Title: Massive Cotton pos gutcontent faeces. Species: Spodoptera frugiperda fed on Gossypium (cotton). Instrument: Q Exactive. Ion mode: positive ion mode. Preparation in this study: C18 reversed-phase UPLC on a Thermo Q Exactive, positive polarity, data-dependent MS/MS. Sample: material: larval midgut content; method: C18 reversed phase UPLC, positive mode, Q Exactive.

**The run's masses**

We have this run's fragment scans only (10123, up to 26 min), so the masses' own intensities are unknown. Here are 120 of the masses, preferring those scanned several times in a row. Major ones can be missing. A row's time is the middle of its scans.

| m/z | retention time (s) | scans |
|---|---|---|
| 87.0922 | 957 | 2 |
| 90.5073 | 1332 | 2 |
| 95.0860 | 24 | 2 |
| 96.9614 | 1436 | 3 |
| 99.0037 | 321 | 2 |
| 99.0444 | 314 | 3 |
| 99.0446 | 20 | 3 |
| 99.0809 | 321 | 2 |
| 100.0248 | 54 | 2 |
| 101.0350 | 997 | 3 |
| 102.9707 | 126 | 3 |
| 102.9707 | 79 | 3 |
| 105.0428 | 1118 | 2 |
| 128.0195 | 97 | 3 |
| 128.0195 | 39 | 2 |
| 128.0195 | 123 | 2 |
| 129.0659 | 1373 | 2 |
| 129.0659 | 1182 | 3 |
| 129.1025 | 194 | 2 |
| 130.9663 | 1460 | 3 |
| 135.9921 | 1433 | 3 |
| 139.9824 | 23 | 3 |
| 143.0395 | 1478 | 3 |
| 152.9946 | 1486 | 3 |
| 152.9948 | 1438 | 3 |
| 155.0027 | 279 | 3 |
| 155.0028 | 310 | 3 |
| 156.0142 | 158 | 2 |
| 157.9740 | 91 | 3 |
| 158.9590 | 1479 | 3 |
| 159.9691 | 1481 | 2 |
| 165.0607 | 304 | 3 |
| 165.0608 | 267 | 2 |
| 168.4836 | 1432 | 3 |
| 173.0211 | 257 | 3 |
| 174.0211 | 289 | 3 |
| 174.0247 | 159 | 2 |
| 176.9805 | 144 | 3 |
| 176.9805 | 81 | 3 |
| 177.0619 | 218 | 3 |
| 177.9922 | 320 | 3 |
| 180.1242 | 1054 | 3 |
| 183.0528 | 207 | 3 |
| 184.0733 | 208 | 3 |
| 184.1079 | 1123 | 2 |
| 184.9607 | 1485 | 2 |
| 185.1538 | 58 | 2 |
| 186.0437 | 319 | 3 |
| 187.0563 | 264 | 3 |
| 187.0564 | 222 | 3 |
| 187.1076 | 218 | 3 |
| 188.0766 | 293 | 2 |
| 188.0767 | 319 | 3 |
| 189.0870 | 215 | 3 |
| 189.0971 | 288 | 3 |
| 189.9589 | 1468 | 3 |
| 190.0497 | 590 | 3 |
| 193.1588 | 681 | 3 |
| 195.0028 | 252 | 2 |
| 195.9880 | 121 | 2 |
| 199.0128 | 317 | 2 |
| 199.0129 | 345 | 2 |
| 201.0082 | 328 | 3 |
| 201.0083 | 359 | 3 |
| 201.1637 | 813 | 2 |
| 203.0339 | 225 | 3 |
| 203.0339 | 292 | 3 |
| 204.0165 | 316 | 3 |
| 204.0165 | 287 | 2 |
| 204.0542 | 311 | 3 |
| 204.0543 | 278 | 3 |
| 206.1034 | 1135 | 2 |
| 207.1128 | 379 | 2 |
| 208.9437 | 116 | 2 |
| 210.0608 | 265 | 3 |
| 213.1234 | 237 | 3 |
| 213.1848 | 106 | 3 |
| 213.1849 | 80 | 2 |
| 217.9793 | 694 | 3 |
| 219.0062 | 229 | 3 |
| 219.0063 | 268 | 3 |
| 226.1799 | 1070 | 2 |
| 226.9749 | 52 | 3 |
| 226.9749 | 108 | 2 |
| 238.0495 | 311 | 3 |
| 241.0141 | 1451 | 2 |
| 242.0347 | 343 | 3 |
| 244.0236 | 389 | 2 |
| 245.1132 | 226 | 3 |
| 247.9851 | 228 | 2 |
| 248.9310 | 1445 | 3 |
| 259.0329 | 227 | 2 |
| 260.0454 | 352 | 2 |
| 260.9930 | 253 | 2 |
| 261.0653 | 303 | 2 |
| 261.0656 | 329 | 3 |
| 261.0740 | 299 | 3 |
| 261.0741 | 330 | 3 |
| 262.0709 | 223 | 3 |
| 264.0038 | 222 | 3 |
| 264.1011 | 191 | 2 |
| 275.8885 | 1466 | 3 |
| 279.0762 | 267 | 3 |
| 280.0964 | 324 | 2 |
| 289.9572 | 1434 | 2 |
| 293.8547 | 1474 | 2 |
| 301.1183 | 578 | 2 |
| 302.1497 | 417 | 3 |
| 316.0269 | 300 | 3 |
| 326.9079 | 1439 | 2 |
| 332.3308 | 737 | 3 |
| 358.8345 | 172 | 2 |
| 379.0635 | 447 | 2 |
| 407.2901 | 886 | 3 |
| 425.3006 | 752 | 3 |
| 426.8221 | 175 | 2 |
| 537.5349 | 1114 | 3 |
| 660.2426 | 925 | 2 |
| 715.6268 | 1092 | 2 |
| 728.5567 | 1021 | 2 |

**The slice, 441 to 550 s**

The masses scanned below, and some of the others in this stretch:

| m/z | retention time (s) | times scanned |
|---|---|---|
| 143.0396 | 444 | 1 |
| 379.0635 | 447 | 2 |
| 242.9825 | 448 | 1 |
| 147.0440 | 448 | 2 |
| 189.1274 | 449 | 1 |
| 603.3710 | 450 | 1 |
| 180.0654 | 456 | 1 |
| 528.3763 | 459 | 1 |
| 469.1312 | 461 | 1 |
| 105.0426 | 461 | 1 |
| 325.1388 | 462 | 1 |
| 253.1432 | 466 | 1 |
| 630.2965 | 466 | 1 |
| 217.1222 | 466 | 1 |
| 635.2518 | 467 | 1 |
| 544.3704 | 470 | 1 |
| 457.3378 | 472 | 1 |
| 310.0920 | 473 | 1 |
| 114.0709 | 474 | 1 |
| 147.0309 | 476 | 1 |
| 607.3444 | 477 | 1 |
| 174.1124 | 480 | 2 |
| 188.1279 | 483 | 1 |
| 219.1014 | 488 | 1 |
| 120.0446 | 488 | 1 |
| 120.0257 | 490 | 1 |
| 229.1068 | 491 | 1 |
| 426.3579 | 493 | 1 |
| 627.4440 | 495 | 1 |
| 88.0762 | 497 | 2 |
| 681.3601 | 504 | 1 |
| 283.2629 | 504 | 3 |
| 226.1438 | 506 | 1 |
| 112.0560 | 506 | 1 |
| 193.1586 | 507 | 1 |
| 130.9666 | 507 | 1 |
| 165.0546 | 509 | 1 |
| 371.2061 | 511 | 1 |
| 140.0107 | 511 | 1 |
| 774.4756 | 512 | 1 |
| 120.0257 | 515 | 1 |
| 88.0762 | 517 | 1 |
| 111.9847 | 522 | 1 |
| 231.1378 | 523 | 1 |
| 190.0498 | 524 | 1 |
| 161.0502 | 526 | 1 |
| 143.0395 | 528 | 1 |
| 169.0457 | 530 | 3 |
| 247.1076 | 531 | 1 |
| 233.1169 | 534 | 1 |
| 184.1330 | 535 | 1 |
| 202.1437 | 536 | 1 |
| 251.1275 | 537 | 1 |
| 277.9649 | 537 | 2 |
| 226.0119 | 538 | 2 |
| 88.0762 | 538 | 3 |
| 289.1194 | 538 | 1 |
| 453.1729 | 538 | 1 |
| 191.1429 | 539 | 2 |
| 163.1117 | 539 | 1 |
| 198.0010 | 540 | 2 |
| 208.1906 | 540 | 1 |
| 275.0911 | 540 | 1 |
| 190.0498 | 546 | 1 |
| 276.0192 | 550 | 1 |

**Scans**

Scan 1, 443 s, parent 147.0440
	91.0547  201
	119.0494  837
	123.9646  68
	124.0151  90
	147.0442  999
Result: Ion formula C9H7O2+; adduct and structure open.
Annotated peaks:
- 91.0547: C7H7+ (loss of C2O2)
- 119.0494: C8H7O+ (loss of CO)
- 147.0442: C9H7O2+ precursor

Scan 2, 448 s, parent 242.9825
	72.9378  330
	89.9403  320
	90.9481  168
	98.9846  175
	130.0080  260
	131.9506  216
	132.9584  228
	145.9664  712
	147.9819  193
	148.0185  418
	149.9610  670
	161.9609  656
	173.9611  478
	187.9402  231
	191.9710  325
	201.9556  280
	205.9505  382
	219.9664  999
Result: Reads as inorganic or metal-containing ion.

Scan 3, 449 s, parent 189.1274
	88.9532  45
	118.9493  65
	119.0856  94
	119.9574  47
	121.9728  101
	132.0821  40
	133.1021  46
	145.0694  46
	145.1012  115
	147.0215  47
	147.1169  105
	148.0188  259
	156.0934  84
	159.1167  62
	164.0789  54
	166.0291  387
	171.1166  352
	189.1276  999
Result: Ion formula C13H17O+; adduct and structure open. Another ion of the same compound would help confirm this.

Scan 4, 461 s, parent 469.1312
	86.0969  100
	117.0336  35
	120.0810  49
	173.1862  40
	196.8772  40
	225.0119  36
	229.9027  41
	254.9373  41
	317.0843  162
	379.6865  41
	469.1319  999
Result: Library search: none. Formula: undetermined. By mass alone: 120.0810 C8H10N+, 86.0969 C5H12N+. Possible markers: 120.0810 (phenylalanine immonium), 86.0969 (leucine or isoleucine immonium).

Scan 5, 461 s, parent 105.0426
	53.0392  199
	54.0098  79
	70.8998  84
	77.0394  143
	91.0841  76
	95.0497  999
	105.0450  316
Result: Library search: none. Formula: undetermined. By mass alone: 53.0392 C4H5+.

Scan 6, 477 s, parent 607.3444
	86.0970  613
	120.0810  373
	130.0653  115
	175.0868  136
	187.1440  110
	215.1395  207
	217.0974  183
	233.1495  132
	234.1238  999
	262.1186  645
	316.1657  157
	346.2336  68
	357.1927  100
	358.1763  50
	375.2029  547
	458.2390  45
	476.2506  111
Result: [M+H]+ of C29H46N6O8; a weak lead is CCC(C)C(NC(=O)C(CC(C)C)NC(=O)C(Cc1ccccc1)NC(=O)C(N)CC(N)=O)C(=O)NC(C(=O)O)C(C)O or something close to it.
Annotated peaks:
- 86.0970: C5H12N+
- 120.0810: C8H10N+
- 130.0653: C9H8N+
- 175.0868: C10H11N2O+
- 187.1440: C9H19N2O2+
- 215.1395: C10H19N2O3+
- 217.0974: C12H13N2O2+
- 233.1495: C10H21N2O4+
- 234.1238: C12H16N3O2+
- 262.1186: C13H16N3O3+
- 316.1657: C17H22N3O3+
- 358.1763: C19H24N3O4+
- 476.2506: C23H34N5O6+ (loss of C6H13NO2)

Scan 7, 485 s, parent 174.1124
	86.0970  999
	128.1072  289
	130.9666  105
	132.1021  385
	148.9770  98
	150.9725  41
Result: Likely formula C8H15NO3 ([M+H]+, ion C8H16NO3+). Class: Carboxylic acids and derivatives.
Candidates for C8H15NO3 [M+H]+, with the chance of each:
- N-acetyl-l-leucine, CC(=O)NC(CC(C)C)C(=O)O 19%
- N-Acetyl-allo-isoleucine, CCC(C)C(NC(C)=O)C(=O)O 12%
- N-acetyl-d-norleucine, CCCCC(NC(C)=O)C(=O)O 10%
- something else 59%
Annotated peaks:
- 86.0970: C5H12N+ (loss of C3H4O3)
- 128.1072: C7H14NO+ (loss of CH2O2)
- 132.1021: C6H14NO2+ (loss of C2H2O)

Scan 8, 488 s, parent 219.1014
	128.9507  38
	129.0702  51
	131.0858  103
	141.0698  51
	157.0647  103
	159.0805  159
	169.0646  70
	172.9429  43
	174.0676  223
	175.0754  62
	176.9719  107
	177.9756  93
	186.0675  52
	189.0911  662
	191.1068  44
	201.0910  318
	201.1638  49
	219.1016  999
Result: Ion formula C13H15O3+; adduct and structure open.
Annotated peaks:
- 129.0702: C10H9+ (loss of C3H6O3)
- 131.0858: C10H11+ (loss of C3H4O3)
- 141.0698: C11H9+ (loss of C2H6O3)
- 157.0647: C11H9O+ (loss of C2H6O2)
- 159.0805: C11H11O+ (loss of C2H4O2)
- 169.0646: C12H9O+
- 174.0676: C11H10O2+•
- 175.0754: C11H11O2+ (loss of C2H4O)
- 189.0911: C12H13O2+ (loss of CH2O)
- 191.1068: C12H15O2+ (loss of CO)
- 201.0910: C13H13O2+ (loss of H2O)
- 219.1016: C13H15O3+ precursor

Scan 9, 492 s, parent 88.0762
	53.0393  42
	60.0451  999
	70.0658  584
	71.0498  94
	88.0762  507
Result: Likely formula C4H9NO ([M+H]+, ion C4H10NO+).
Candidates for C4H9NO [M+H]+, with the chance of each:
- N-ethylacetamide, CCNC(C)=O 43%
- 3-methylazetidin-2-ol, CC1CNC1O 6%
- 1-methylazetidin-2-ol, CN1CCC1O 6%
- 2-methylazetidin-2-ol, CC1(O)CCN1 4%
- something else 41%
Annotated peaks:
- 53.0393: C4H5+ (loss of H2O + NH3)
- 60.0451: C2H6NO+ (loss of C2H4)
- 70.0658: C4H8N+ (loss of H2O)
- 71.0498: C4H7O+ (loss of NH3)
- 88.0762: C4H10NO+ precursor

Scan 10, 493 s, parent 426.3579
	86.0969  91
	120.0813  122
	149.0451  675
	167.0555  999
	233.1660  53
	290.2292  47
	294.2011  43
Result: Reads as siloxane background ion.

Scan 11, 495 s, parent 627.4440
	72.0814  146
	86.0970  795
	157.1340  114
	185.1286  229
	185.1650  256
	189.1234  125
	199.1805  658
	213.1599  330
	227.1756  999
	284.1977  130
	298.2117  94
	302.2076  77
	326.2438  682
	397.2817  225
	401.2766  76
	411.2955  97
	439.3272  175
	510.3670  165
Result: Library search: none. Tentative formulas, best first: C31H59N6O7+, score 0.11. By mass alone: 157.1340 C8H17N2O+, 86.0970 C5H12N+, 72.0814 C4H10N+. Possible markers: 86.0970 (leucine or isoleucine immonium).

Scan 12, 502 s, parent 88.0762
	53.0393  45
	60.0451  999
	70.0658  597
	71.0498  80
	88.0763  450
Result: Likely formula C4H9NO ([M+H]+, ion C4H10NO+).
Candidates for C4H9NO [M+H]+, with the chance of each:
- N-ethylacetamide, CCNC(C)=O 43%
- 3-methylazetidin-2-ol, CC1CNC1O 6%
- 1-methylazetidin-2-ol, CN1CCC1O 6%
- 2-methylazetidin-2-ol, CC1(O)CCN1 4%
- something else 41%
Annotated peaks:
- 53.0393: C4H5+ (loss of H2O + NH3)
- 60.0451: C2H6NO+ (loss of C2H4)
- 70.0658: C4H8N+ (loss of H2O)
- 71.0498: C4H7O+ (loss of NH3)
- 88.0763: C4H10NO+ precursor

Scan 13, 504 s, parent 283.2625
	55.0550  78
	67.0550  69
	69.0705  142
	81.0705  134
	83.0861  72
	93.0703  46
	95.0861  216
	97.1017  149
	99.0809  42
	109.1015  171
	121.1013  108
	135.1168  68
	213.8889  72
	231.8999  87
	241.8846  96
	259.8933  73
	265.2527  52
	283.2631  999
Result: Ion formula C18H35O2+; adduct and structure open.
Annotated peaks:
- 55.0550: C4H7+
- 67.0550: C5H7+
- 69.0705: C5H9+
- 81.0705: C6H9+
- 83.0861: C6H11+
- 93.0703: C7H9+
- 95.0861: C7H11+ (loss of C11H24O2)
- 97.1017: C7H13+ (loss of C11H22O2)
- 99.0809: C6H11O+ (loss of C12H24O)
- 109.1015: C8H13+ (loss of C10H22O2)
- 121.1013: C9H13+
- 135.1168: C10H15+
- 265.2527: C18H33O+ (loss of H2O)
- 283.2631: C18H35O2+ precursor

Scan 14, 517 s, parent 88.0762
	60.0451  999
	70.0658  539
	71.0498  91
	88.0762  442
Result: Likely formula C4H9NO ([M+H]+, ion C4H10NO+).
Candidates for C4H9NO [M+H]+, with the chance of each:
- N-ethylacetamide, CCNC(C)=O 43%
- 3-methylazetidin-2-ol, CC1CNC1O 6%
- 1-methylazetidin-2-ol, CN1CCC1O 6%
- 2-methylazetidin-2-ol, CC1(O)CCN1 4%
- something else 41%
Annotated peaks:
- 60.0451: C2H6NO+ (loss of C2H4)
- 70.0658: C4H8N+ (loss of H2O)
- 71.0498: C4H7O+ (loss of NH3)
- 88.0762: C4H10NO+ precursor

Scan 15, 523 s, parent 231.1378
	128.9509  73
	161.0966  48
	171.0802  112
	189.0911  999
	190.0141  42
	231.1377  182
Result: Likely formula C15H18O2 ([M+H]+, ion C15H19O2+).
Annotated peaks:
- 161.0966: C11H13O+ (loss of C4H6O)
- 171.0802: C12H11O+ (loss of C3H8O)
- 189.0911: C12H13O2+ (loss of C3H6)
- 231.1377: C15H19O2+ precursor

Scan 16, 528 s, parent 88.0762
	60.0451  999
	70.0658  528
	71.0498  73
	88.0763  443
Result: Likely formula C4H9NO ([M+H]+, ion C4H10NO+).
Candidates for C4H9NO [M+H]+, with the chance of each:
- N-ethylacetamide, CCNC(C)=O 43%
- 3-methylazetidin-2-ol, CC1CNC1O 6%
- 1-methylazetidin-2-ol, CN1CCC1O 6%
- 2-methylazetidin-2-ol, CC1(O)CCN1 4%
- something else 41%
Annotated peaks:
- 60.0451: C2H6NO+ (loss of C2H4)
- 70.0658: C4H8N+ (loss of H2O)
- 71.0498: C4H7O+ (loss of NH3)
- 88.0763: C4H10NO+ precursor

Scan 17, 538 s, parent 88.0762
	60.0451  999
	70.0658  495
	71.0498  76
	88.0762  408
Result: Likely formula C4H9NO ([M+H]+, ion C4H10NO+).
Candidates for C4H9NO [M+H]+, with the chance of each:
- N-ethylacetamide, CCNC(C)=O 43%
- 3-methylazetidin-2-ol, CC1CNC1O 6%
- 1-methylazetidin-2-ol, CN1CCC1O 6%
- 2-methylazetidin-2-ol, CC1(O)CCN1 4%
- something else 41%
Annotated peaks:
- 60.0451: C2H6NO+ (loss of C2H4)
- 70.0658: C4H8N+ (loss of H2O)
- 71.0498: C4H7O+ (loss of NH3)
- 88.0762: C4H10NO+ precursor

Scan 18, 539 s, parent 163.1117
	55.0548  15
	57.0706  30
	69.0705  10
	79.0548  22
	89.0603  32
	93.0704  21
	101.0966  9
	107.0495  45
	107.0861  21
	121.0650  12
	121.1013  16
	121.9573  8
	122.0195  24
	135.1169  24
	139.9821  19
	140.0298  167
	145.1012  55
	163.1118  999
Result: Ion formula C11H15O+; adduct and structure open.

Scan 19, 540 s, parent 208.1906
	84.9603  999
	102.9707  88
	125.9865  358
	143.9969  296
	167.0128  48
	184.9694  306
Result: Reads as inorganic or metal-containing ion. A better scan would help confirm this.

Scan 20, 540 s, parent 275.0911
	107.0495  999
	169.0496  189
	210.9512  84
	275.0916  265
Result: Tentatively phloretin, O=C(CCc1ccc(O)cc1)c1c(O)cc(O)cc1O (C15H14O5, [M+H]+).
Candidates for C15H14O5 [M+H]+, with the chance of each:
- phloretin, O=C(CCc1ccc(O)cc1)c1c(O)cc(O)cc1O 56%
- something else 44%
Annotated peaks:
- 107.0495: C7H7O+ (loss of C8H8O4)
- 169.0496: C8H9O4+ (loss of C7H6O)
- 275.0916: C15H15O5+ precursor

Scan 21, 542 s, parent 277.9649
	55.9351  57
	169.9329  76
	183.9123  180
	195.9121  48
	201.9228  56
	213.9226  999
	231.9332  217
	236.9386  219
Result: Reads as inorganic or metal-containing ion.

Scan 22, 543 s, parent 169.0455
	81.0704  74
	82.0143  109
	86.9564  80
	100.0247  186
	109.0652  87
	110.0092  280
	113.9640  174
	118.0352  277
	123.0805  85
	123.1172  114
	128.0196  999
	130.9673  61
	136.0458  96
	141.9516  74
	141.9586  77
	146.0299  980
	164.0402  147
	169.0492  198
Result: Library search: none. Formula: undetermined. By mass alone: 81.0704 C6H9+.

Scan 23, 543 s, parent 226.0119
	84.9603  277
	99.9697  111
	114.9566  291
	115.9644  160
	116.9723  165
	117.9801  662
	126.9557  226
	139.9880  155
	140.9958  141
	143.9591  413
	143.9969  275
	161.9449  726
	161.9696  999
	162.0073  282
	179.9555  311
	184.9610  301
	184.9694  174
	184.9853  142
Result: Reads as inorganic or metal-containing ion.

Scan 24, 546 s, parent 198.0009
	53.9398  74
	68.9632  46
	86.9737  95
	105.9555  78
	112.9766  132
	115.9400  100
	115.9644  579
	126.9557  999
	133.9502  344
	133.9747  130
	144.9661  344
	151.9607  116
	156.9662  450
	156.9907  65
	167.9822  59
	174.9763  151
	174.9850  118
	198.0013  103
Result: Reads as inorganic or metal-containing ion.

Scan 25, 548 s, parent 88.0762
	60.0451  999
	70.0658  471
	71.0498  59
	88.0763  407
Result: Likely formula C4H9NO ([M+H]+, ion C4H10NO+).
Candidates for C4H9NO [M+H]+, with the chance of each:
- N-ethylacetamide, CCNC(C)=O 43%
- 3-methylazetidin-2-ol, CC1CNC1O 6%
- 1-methylazetidin-2-ol, CN1CCC1O 6%
- 2-methylazetidin-2-ol, CC1(O)CCN1 4%
- something else 41%
Annotated peaks:
- 60.0451: C2H6NO+ (loss of C2H4)
- 70.0658: C4H8N+ (loss of H2O)
- 71.0498: C4H7O+ (loss of NH3)
- 88.0763: C4H10NO+ precursor

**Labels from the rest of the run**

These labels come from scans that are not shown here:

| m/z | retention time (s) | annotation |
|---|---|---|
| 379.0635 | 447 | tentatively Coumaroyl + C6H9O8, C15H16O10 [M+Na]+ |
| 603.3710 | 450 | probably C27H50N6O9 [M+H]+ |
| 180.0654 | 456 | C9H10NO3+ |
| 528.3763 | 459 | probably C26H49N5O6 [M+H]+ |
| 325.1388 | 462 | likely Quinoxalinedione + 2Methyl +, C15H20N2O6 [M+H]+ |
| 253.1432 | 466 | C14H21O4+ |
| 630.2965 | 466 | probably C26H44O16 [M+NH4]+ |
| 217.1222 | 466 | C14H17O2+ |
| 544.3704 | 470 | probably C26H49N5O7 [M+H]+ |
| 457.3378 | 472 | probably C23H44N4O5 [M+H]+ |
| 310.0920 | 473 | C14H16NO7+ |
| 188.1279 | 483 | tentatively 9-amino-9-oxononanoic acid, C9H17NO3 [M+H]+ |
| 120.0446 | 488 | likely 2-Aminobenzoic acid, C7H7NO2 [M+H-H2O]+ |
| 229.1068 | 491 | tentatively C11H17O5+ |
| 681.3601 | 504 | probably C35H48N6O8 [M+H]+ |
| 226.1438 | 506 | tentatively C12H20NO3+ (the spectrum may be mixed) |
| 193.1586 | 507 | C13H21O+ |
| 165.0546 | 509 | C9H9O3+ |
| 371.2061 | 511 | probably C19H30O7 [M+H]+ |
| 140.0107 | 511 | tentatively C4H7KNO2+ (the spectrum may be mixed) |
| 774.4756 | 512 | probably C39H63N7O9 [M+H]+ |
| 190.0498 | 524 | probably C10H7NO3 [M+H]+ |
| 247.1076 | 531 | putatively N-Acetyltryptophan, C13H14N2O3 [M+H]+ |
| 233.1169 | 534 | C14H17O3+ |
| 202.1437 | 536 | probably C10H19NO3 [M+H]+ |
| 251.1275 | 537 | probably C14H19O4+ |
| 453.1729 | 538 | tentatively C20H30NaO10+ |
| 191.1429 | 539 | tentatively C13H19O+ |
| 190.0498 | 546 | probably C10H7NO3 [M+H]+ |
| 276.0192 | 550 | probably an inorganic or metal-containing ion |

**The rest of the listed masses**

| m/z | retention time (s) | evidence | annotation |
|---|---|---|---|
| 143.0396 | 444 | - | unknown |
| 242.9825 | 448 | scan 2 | probably an inorganic or metal-containing ion |
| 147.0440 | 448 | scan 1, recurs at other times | C9H7O2+ (perhaps background, or a peak's tail) |
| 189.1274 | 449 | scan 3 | probably C13H17O+ |
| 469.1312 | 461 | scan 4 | unknown |
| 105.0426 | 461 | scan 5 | unknown |
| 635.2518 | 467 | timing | probably [M+Na]+ of the molecule that gives 630.2965 (C26H44O16) |
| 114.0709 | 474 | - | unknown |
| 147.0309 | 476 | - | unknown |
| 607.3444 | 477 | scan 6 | tentatively CCC(C)C(NC(=O)C(CC(C)C)NC(=O)C(Cc1ccccc1)NC(=O)C(N)CC(N)=O)C(=O)NC(C(=O)O)C(C)O or an isomer, C29H46N6O8 [M+H]+ |
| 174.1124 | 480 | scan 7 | probably C8H15NO3 [M+H]+ |
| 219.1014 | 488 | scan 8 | C13H15O3+ |
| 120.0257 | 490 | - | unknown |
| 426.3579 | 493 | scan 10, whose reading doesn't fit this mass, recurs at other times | unknown (perhaps background, or a peak's tail) |
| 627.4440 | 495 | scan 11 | unknown |
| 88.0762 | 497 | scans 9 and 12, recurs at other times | probably C4H9NO [M+H]+ (perhaps background, or a peak's tail) |
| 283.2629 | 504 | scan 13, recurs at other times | C18H35O2+ (perhaps background, or a peak's tail) |
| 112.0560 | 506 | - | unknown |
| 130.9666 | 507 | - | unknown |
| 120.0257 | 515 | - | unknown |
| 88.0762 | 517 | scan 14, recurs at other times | probably C4H9NO [M+H]+ (perhaps background, or a peak's tail) |
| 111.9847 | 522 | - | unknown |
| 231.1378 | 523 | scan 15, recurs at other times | probably C15H18O2 [M+H]+ (perhaps background, or a peak's tail) |
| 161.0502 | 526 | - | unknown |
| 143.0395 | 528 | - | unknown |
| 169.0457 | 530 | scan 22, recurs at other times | unknown (perhaps background, or a peak's tail) |
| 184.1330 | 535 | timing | probably [M+H-H2O]+ of the molecule that gives 202.1437 (C10H19NO3) |
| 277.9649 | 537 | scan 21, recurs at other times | probably an inorganic or metal-containing ion (perhaps background, or a peak's tail) |
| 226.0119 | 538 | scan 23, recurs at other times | probably an inorganic or metal-containing ion (perhaps background, or a peak's tail) |
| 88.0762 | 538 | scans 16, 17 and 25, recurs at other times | probably C4H9NO [M+H]+ (perhaps background, or a peak's tail) |
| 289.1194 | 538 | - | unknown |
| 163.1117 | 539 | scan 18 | probably C11H15O+ |
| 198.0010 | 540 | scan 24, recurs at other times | probably an inorganic or metal-containing ion (perhaps background, or a peak's tail) |
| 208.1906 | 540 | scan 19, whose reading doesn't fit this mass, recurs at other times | unknown (perhaps background, or a peak's tail) |
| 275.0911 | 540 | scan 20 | tentatively phloretin, C15H14O5 [M+H]+ |

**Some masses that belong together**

- At 466 s, 2 masses probably come from one molecule, C26H44O16: 630.2965 [M+NH4]+ and 635.2518 [M+Na]+.
- At 536 s, 2 masses probably come from one molecule, C10H19NO3: 202.1437 [M+H]+ and 184.1330 [M+H-H2O]+.